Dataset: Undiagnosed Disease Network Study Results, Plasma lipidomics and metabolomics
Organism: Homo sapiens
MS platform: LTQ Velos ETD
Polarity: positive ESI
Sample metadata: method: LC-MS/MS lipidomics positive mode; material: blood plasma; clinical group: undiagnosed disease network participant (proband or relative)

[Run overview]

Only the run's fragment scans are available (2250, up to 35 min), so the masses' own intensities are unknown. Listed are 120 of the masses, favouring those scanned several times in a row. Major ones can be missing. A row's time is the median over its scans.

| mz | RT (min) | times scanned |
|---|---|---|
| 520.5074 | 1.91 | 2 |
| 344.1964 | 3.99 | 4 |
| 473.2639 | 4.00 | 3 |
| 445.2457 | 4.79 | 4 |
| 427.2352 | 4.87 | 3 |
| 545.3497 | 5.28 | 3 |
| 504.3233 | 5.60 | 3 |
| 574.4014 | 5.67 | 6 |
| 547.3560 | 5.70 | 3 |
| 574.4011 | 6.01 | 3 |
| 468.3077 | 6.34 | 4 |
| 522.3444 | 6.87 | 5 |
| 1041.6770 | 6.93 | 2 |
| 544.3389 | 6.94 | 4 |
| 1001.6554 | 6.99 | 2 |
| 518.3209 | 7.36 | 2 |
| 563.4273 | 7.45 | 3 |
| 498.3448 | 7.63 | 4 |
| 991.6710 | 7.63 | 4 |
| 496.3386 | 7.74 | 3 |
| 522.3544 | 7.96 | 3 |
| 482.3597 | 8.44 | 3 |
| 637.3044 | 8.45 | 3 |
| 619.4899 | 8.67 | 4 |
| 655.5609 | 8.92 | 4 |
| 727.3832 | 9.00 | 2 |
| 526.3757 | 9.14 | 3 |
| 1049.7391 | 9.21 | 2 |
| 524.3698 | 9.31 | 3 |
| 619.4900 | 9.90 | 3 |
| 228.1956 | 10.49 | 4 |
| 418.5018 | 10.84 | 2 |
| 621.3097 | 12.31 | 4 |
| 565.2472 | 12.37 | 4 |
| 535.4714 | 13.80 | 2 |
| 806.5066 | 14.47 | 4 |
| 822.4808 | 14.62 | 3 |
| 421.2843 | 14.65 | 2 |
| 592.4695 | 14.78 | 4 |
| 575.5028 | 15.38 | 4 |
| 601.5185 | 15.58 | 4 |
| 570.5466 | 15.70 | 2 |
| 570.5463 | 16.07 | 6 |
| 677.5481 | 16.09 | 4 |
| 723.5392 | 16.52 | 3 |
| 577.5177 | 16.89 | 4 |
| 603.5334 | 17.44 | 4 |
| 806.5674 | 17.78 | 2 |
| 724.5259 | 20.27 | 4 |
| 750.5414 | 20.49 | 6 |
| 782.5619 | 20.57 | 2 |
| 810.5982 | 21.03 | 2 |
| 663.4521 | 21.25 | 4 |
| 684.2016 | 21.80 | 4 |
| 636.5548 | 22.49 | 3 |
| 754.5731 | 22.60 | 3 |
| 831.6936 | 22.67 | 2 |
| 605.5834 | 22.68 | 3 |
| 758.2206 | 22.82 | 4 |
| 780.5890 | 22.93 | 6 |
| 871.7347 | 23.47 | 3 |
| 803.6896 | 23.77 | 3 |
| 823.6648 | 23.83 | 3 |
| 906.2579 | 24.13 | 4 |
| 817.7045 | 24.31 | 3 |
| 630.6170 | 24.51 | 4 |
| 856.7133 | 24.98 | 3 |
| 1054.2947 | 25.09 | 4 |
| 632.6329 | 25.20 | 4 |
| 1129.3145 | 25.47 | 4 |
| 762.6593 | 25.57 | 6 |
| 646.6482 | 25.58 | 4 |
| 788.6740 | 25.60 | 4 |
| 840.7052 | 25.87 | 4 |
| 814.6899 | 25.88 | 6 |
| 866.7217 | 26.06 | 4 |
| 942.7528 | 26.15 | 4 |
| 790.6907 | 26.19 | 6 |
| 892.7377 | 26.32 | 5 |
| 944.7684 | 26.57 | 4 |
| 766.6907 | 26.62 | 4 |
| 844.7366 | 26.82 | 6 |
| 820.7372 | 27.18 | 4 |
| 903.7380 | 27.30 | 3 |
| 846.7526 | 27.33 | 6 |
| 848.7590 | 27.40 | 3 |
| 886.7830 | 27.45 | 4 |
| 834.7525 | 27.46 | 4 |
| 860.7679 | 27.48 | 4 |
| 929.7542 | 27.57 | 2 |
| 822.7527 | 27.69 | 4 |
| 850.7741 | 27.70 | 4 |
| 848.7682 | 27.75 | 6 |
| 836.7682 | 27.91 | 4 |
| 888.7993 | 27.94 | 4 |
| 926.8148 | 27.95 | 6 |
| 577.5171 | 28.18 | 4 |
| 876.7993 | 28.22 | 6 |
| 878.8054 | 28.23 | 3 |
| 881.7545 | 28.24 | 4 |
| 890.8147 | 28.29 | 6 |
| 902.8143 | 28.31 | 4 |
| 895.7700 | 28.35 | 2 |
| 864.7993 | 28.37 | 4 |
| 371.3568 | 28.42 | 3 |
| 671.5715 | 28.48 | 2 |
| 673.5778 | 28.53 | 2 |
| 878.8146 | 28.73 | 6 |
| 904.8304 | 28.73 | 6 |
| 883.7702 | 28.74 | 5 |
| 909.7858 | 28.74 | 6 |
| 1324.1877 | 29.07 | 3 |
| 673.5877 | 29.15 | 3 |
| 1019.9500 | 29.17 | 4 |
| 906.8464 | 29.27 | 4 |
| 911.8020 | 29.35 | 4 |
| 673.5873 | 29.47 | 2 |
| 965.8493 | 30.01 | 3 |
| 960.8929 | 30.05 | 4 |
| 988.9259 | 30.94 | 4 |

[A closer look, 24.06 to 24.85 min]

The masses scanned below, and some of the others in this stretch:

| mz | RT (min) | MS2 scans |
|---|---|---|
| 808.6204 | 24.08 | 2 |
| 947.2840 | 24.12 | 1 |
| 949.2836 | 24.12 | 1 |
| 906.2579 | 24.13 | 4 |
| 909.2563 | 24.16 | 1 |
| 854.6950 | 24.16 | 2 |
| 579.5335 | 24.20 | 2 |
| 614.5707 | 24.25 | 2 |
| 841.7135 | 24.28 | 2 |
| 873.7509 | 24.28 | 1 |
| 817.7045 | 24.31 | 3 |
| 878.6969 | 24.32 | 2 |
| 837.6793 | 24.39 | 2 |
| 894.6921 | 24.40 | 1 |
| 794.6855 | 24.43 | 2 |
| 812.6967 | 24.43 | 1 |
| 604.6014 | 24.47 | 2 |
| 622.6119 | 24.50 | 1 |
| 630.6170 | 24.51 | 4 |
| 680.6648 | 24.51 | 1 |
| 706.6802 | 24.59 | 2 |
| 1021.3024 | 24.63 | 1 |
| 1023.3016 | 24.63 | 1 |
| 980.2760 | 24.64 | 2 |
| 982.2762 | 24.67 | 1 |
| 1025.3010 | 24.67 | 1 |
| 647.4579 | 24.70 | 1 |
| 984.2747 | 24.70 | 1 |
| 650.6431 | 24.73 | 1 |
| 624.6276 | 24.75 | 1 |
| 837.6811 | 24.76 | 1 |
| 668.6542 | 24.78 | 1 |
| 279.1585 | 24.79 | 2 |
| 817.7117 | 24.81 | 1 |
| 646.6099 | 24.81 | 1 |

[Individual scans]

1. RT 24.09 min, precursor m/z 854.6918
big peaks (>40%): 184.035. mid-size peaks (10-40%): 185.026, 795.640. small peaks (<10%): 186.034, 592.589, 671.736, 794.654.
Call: Ion formula probably C50H95NO7P+. What was isolated is the M+2 isotope of that ion.

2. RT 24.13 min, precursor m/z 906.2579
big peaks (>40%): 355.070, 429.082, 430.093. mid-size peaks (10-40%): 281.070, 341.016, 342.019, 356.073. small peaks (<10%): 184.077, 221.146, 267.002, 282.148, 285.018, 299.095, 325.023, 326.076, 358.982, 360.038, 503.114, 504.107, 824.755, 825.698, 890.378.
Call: Reads as siloxane background ion. This scan alone may not settle the call.

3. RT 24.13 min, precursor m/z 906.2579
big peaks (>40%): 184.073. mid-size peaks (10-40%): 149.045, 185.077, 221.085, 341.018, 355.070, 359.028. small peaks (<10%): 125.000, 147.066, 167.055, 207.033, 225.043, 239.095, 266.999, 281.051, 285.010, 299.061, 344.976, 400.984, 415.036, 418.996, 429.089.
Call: Reads as siloxane background ion.

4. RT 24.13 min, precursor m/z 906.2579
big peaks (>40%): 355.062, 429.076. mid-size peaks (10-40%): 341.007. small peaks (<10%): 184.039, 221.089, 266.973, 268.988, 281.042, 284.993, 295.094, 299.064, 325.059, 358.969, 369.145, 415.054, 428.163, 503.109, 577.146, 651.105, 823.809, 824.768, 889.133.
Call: Reads as siloxane background ion. This scan alone may not settle the call.

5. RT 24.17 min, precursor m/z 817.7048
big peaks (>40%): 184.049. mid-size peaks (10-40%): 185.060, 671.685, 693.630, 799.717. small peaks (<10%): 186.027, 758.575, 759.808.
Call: A weak lead: SM 42:1;O2, C47H95N2O6P, [M+H]+. What was isolated is the M+2 isotope of that ion.

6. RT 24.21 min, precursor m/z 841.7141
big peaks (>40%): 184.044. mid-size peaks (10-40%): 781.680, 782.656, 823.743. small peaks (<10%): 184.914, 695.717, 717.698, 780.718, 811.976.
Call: Probably SM 44:2;O2, C49H97N2O6P, as [M+H]+. This scan alone may not settle the call.
Peaks:
- 717.698 = C43H94N2O3P+ (C6H4O3 lost)
- 781.680 = C48H94O5P+ (CH4N2O lost)

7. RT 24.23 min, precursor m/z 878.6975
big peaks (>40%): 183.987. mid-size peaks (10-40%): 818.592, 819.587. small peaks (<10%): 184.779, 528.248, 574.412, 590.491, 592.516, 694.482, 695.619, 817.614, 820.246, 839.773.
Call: Ion formula probably C52H97NO7P+. This scan alone may not settle the call.

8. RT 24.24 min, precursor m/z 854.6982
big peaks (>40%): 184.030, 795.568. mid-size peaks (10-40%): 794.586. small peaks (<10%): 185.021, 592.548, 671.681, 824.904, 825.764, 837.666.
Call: Ion formula probably C50H97NO7P+. This scan alone may not settle the call.

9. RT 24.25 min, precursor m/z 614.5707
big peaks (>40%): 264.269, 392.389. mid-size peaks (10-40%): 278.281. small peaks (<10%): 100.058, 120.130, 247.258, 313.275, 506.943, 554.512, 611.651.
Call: Ion formula probably C37H76NO5+.
Peaks:
- 264.269 = C18H34N+
- 313.275 = C19H37O3+
- 554.512 = C34H68NO4+ (C3H8O lost)

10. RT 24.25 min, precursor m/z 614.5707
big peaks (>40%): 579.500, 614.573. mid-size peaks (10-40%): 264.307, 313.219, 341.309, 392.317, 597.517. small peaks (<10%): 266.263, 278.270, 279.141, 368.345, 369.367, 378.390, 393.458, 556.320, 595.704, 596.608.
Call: Ion formula probably C37H76NO5+. This scan alone may not settle the call.

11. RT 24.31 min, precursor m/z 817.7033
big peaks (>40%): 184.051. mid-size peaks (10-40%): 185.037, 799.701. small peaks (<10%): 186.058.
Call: Ion formula probably C47H96N2O6P+. What was isolated is the M+2 isotope of that ion.

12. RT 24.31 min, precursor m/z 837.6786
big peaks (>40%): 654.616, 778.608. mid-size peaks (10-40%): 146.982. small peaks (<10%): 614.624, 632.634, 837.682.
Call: Probably SM 42:1;O2, C47H95N2O6P, as [M+Na]+.
Peaks:
- 146.982 = C2H5NaO4P+
- 778.608 = C44H86NNaO6P+ (C3H9N lost)
- 837.682 = C47H95N2NaO6P+ precursor

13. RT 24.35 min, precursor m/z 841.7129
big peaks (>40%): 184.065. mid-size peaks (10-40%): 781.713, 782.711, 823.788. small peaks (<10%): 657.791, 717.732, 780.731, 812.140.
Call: Probably SM 44:2;O2, C49H97N2O6P, as [M+H]+.

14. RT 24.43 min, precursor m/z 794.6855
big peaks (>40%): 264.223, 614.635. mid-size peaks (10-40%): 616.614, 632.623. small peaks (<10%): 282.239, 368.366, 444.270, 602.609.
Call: C48H92NO7+; most likely C48H93NO8 as [M+H-H2O]+. No structure assigned. Likely class: Sphingolipids. This scan alone may not settle the call.
Peaks:
- 632.623 = C46H80+•

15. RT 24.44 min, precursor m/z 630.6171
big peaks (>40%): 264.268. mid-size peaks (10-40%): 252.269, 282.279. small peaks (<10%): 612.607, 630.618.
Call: A weak lead: Cer 42:2;O2, C42H81NO3, [M+H-H2O]+.
Peaks:
- 252.269 = C17H34N+
- 264.268 = C18H34N+
- 282.279 = C18H36NO+
- 630.618 = C42H80NO2+ precursor

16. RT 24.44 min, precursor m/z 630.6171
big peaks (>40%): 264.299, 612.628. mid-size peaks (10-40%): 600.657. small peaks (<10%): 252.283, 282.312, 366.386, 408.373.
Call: Composition C42H80NO2+; not identified further. This scan alone may not settle the call. Much of the strong signal is not assigned to this ion.

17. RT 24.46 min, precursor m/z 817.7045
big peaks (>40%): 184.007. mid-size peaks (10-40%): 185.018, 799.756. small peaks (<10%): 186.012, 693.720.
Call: Ion formula probably C47H96N2O6P+. What was isolated is the M+2 isotope of that ion.

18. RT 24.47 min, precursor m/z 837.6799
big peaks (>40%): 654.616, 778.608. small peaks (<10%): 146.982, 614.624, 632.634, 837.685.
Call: Probably SM 42:1;O2, C47H95N2O6P, as [M+Na]+.
Peaks:
- 146.982 = C2H5NaO4P+
- 778.608 = C44H86NNaO6P+ (C3H9N lost)
- 837.685 = C47H95N2NaO6P+ precursor

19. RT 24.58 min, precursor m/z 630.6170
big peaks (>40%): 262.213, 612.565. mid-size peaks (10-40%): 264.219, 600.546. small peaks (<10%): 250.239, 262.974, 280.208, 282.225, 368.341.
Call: Composition C42H80NO2+; not identified further. This scan alone may not settle the call. Much of the strong signal is not assigned to this ion.

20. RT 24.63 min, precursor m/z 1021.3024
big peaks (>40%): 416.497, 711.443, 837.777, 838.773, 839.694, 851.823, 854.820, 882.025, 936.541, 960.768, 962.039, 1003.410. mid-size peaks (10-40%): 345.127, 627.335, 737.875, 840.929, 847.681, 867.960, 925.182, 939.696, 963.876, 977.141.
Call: Ion formula probably C47H54N2NaO22+. Another ion of the same compound would help confirm this. Much of the strong signal is not assigned to this ion.

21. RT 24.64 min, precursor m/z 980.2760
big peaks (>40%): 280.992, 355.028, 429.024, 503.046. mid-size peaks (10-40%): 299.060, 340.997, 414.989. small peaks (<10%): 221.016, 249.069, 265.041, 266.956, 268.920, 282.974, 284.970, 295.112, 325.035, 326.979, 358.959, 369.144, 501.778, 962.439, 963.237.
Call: C45H51NNaO22+; most likely C45H51NO22 as [M+Na]+. No structure assigned. This scan alone may not settle the call.
Peaks:
- 299.060 = C9H15O11+
- 325.035 = C17H9O7+
- 355.028 = C12H12NaO11+

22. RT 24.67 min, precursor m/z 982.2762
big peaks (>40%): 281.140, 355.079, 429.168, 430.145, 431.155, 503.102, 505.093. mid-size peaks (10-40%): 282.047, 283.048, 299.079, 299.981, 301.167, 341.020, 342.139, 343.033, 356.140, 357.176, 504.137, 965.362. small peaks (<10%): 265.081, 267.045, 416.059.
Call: Ion formula probably C43H52NO25+. This scan alone may not settle the call.
Peaks:
- 281.140 = C18H19NO2+•
- 283.048 = C15H9NO5+•
- 299.079 = C16H13NO5+•
- 301.167 = C18H23NO3+•
- 342.139 = C12H24NO10+
- 343.033 = C16H9NO8+•
- 356.140 = C24H20O3+•
- 357.176 = C14H29O10+
- 429.168 = C27H25O5+
- 430.145 = C29H20NO3+
- 431.155 = C19H27O11+
- 503.102 = C20H23O15+
- 505.093 = C30H17O8+

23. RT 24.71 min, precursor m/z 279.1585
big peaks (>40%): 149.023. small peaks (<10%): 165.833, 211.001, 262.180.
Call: C16H23O4+; most likely C16H22O4 as [M+H]+. No structure assigned.
Ranked candidates for C16H22O4 [M+H]+:
- Dibutyl phthalate, CCCCOC(=O)c1ccccc1C(=O)OCCCC: 0.32
- Diisobutyl phthalate, CC(C)COC(=O)c1ccccc1C(=O)OCC(C)C: 0.08
- Octyl hydrogen phthalate, CCCCCCCCOC(=O)c1ccccc1C(=O)O: 0.06
- something else: 0.54
Peaks:
- 149.023 = C8H5O3+ (C8H18O lost)

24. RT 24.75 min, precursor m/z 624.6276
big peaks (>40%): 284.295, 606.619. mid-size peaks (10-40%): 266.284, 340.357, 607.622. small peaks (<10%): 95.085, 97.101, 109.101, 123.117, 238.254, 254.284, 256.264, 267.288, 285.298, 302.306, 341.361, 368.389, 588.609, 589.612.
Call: C40H81NO3, seen as [M+H]+: Cer 40:0;O2. Only the total of carbons and double bonds is known.
Peaks:
- 95.085 = C7H11+
- 97.101 = C7H13+
- 109.101 = C8H13+
- 123.117 = C9H15+
- 238.254 = C16H32N+
- 254.284 = C17H36N+
- 256.264 = C16H34NO+
- 266.284 = C18H36N+
- 284.295 = C18H38NO+
- 302.306 = C18H40NO2+
- 340.357 = C22H46NO+
- 368.389 = C24H50NO+
- 588.609 = C40H78NO+ (2 H2O lost)
- 606.619 = C40H80NO2+ (H2O lost)

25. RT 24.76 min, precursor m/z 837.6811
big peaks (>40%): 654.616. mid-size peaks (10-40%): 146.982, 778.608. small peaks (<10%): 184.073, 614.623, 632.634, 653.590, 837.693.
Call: Probably SM 42:1;O2, C47H95N2O6P, as [M+Na]+.
Peaks:
- 146.982 = C2H5NaO4P+
- 778.608 = C44H86NNaO6P+ (C3H9N lost)

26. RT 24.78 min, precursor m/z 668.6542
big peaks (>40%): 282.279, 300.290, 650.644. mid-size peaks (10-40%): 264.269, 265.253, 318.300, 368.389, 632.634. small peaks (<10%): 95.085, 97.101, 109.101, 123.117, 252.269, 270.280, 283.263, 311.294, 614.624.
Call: Probably Cer 42:0;O3, C42H85NO4, as [M+H]+.
Peaks:
- 252.269 = C17H34N+
- 264.269 = C18H34N+
- 265.253 = C18H33O+
- 282.279 = C18H36NO+
- 300.290 = C18H38NO2+
- 318.300 = C18H40NO3+
- 368.389 = C24H50NO+
- 632.634 = C42H82NO2+ (2 H2O lost)
- 650.644 = C42H84NO3+ (H2O lost)

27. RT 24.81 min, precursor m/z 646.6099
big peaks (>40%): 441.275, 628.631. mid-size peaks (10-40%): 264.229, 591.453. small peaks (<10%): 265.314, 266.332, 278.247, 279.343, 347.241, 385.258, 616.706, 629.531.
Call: Elutes with scan 24, and the two masses fit one molecule, C40H81NO3, as [M+H]+ there and [M+Na]+ here. The ion is then C40H81NNaO3+.

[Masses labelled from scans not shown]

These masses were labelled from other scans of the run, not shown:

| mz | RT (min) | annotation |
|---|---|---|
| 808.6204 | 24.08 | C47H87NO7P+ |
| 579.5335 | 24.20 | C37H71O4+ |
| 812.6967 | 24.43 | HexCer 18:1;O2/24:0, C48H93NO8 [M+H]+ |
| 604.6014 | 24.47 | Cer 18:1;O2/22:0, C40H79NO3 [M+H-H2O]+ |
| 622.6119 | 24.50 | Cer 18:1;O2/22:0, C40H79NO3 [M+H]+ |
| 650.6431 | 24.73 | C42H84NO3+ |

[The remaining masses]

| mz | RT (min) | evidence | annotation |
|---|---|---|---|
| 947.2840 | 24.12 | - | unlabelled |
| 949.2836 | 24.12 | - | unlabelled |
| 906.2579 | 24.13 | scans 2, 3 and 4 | probably a siloxane background ion |
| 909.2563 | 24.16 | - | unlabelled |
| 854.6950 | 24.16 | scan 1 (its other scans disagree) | perhaps an isotope peak of C50H95NO7P+ |
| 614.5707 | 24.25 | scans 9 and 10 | tentatively C37H76NO5+ |
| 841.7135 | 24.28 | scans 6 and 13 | likely SM 44:2;O2, C49H97N2O6P [M+H]+ |
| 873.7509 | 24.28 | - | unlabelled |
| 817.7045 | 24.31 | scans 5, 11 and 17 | perhaps an isotope peak of C47H96N2O6P+ |
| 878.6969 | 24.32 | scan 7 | tentatively C52H97NO7P+ |
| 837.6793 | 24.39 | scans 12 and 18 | likely SM 42:1;O2, C47H95N2O6P [M+Na]+ |
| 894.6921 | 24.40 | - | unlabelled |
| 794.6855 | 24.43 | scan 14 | probably C48H93NO8 [M+H-H2O]+ |
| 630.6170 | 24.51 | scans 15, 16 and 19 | tentatively Cer 42:2;O2, C42H81NO3 [M+H-H2O]+ |
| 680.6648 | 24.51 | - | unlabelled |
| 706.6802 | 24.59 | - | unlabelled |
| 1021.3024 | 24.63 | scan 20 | tentatively C47H54N2NaO22+ (the spectrum may be mixed) |
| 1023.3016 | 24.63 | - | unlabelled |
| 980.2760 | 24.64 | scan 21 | probably C45H51NO22 [M+Na]+ |
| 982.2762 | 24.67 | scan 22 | tentatively C43H52NO25+ |
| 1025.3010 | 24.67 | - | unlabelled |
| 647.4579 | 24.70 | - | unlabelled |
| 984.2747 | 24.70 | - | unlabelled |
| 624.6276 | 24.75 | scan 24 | putatively Cer 40:0;O2, C40H81NO3 [M+H]+ |
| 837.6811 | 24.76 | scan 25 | likely SM 42:1;O2, C47H95N2O6P [M+Na]+ |
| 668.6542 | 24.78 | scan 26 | likely Cer 42:0;O3, C42H85NO4 [M+H]+ |
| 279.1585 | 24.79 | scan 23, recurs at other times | probably C16H22O4 [M+H]+ (perhaps background, or a peak's tail) |
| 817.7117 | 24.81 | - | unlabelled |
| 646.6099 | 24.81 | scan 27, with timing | probably [M+Na]+ of the molecule that gives 624.6276 (putatively Cer 40:0;O2) |

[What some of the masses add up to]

- At 24.75 min, 2 masses probably come from one molecule, putatively Cer 40:0;O2 (C40H81NO3): 624.6276 [M+H]+ and 646.6099 [M+Na]+.